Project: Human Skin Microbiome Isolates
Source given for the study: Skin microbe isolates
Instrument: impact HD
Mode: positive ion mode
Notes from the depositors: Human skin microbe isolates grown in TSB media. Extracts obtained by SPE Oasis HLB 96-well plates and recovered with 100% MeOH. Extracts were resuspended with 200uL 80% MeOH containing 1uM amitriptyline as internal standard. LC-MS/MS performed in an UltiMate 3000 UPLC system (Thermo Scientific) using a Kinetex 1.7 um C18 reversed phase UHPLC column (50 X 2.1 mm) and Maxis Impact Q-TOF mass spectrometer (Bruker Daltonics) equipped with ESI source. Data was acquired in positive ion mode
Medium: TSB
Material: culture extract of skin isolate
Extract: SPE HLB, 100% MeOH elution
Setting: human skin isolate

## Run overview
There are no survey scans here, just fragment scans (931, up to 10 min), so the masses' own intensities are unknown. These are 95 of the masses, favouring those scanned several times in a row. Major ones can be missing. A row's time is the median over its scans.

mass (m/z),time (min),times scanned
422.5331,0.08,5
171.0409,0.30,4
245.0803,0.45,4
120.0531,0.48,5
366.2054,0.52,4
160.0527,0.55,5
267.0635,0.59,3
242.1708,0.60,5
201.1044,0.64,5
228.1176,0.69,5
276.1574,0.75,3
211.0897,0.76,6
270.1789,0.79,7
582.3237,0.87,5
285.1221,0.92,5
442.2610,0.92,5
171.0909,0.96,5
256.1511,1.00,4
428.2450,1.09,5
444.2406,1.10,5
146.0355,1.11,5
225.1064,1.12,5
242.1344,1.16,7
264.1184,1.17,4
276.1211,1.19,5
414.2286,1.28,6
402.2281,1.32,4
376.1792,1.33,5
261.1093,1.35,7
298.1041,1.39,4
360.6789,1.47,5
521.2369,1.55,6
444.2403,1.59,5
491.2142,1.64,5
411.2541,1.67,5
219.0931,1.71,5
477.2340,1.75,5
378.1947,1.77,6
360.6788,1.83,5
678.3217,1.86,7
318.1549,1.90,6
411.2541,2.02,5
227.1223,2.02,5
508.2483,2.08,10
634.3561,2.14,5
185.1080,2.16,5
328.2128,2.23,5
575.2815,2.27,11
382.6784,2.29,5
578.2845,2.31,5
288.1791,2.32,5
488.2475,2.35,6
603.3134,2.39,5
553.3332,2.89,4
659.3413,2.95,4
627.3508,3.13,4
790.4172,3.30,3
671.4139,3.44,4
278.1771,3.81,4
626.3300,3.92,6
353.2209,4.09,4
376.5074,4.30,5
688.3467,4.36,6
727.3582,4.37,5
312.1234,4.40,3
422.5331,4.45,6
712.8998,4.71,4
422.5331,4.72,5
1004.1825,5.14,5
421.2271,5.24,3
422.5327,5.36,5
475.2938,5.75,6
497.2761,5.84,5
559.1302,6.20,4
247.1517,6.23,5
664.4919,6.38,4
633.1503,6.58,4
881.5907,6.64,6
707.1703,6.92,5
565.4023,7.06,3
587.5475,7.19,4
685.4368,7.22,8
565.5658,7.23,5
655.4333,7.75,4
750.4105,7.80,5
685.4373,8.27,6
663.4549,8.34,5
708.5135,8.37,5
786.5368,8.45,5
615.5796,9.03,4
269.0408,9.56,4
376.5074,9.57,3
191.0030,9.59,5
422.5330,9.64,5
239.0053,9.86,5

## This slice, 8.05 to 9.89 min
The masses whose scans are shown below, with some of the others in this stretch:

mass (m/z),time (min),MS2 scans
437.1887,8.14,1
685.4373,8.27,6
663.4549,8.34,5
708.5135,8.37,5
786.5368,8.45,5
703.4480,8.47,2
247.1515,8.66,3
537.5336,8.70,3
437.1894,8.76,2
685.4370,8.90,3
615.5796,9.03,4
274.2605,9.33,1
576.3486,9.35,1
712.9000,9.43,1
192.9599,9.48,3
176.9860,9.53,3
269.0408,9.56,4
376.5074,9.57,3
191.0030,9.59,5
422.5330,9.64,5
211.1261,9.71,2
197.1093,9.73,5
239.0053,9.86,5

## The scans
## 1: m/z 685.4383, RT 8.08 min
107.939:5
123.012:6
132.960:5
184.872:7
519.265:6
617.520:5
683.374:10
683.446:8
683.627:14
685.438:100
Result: Tentative composition C42H63NaO4P+. This ion alone may not settle the call.

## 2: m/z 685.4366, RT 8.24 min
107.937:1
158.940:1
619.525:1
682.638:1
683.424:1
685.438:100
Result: Composition C42H63NaO4P+; not identified further. This ion alone may not settle the call.

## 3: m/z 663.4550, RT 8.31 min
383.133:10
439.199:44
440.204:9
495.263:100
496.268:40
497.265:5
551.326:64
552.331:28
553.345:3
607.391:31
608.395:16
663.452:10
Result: Composition C42H64O4P+; not identified further. This scan alone may not settle the call.

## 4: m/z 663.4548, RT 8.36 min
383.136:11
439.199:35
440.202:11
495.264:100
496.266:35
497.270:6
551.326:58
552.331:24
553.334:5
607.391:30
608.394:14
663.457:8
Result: Composition C42H64O4P+; not identified further.

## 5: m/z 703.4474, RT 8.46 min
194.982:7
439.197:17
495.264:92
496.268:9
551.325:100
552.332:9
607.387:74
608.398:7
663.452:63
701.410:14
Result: Tentative composition C42H65NaO5P+.
Fragment ions:
607.387 = C36H57NaO4P+ (C6H8O lost)
551.325 = C32H49NaO4P+ (C10H16O lost)
495.264 = C28H41NaO4P+
194.982 = C6H5NaO4P+

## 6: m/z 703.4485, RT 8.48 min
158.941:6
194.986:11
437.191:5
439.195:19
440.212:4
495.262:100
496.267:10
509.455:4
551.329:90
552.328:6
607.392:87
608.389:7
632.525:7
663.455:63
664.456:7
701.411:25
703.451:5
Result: Tentative composition C42H65NaO5P+.
Fragment ions:
703.451 = C42H65NaO5P+ precursor
663.455 = C42H64O4P+ (HNaO lost)
607.392 = C38H56O4P+ (C4H9NaO lost)
551.329 = C34H48O4P+ (C8H17NaO lost)
495.262 = C28H41NaO4P+

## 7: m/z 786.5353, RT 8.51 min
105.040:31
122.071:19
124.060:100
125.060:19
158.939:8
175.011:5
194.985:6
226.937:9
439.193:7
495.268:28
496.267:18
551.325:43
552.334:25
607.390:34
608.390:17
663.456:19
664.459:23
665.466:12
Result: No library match. No formula scored well. Low-mass fragments fit 125.060 C7H9O2+, 122.071 C6H8N3+.

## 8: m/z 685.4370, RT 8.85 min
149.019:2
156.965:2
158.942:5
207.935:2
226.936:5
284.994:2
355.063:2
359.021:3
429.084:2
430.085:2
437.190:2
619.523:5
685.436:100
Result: Composition C42H63NaO4P+; not identified further. This ion alone may not settle the call.

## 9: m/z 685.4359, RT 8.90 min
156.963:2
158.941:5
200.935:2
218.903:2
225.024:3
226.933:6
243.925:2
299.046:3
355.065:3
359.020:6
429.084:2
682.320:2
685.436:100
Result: Composition C42H63NaO4P+; not identified further. This ion alone may not settle the call.

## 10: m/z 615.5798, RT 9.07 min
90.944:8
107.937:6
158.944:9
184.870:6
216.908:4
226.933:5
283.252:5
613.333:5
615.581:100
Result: Reads as inorganic or metal-containing ion.

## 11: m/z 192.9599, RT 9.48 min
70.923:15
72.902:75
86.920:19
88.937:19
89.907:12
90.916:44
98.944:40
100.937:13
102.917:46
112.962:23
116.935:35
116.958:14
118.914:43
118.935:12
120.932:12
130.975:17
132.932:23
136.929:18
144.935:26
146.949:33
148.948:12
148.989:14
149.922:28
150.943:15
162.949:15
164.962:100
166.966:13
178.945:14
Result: Reads as inorganic or metal-containing ion.

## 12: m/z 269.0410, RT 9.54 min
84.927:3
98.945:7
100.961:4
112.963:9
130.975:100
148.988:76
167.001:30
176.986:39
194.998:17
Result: Reads as inorganic or metal-containing ion.

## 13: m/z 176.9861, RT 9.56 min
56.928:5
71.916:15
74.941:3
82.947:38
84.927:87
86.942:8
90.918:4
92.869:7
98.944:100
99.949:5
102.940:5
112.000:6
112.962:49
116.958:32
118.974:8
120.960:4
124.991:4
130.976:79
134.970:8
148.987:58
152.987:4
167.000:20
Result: Reads as inorganic or metal-containing ion.

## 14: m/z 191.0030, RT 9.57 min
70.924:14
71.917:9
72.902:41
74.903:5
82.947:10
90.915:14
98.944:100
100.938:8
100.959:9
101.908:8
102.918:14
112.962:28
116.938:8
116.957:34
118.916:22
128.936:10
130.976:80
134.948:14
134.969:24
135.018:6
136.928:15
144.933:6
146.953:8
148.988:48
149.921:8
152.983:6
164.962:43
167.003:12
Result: Reads as inorganic or metal-containing ion.

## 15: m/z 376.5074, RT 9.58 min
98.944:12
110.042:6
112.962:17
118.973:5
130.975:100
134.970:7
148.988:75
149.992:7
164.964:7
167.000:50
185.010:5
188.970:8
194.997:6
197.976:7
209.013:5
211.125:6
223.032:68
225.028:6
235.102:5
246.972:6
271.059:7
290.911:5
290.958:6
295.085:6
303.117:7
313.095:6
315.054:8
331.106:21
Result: Reads as inorganic or metal-containing ion. This scan alone may not settle the call.

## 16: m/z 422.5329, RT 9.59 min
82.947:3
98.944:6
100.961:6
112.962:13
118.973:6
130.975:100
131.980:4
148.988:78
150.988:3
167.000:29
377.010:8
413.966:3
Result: Reads as inorganic or metal-containing ion.

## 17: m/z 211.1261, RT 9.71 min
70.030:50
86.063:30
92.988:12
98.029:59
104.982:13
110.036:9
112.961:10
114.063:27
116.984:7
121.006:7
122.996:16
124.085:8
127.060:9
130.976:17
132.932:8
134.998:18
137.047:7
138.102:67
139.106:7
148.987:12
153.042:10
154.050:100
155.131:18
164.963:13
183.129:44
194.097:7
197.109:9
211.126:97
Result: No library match. No formula scored well.

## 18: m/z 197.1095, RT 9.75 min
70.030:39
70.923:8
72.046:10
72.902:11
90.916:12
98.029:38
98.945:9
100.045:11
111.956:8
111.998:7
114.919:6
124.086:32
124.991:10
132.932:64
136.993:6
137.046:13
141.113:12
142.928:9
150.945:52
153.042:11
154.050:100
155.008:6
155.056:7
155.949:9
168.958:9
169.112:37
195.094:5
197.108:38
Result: Reads as inorganic or metal-containing ion. This scan alone may not settle the call.

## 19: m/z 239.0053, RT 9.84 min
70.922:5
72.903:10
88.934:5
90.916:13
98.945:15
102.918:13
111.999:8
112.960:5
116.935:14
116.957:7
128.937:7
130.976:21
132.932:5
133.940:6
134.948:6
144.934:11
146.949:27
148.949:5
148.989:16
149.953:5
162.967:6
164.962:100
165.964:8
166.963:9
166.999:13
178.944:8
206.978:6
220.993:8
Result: Reads as inorganic or metal-containing ion.

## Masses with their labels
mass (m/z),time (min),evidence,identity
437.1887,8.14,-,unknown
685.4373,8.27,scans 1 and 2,tentatively C42H63NaO4P+
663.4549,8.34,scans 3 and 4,probably C42H64O4P+
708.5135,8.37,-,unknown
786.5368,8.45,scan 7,unknown
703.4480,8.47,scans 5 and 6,tentatively C42H65NaO5P+
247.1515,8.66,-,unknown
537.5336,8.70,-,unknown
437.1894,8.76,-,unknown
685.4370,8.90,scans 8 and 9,probably C42H63NaO4P+
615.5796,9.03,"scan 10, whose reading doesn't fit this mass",unknown
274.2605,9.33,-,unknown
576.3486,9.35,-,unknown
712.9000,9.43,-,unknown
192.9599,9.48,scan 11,probably an inorganic or metal-containing ion
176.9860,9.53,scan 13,probably an inorganic or metal-containing ion
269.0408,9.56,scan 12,probably an inorganic or metal-containing ion
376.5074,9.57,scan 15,probably an inorganic or metal-containing ion
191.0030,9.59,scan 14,probably an inorganic or metal-containing ion
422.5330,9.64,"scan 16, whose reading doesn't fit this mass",unknown
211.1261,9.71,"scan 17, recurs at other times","unknown (perhaps background, or a peak's tail)"
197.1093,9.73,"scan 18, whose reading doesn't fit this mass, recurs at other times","unknown (perhaps background, or a peak's tail)"
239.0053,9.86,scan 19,probably an inorganic or metal-containing ion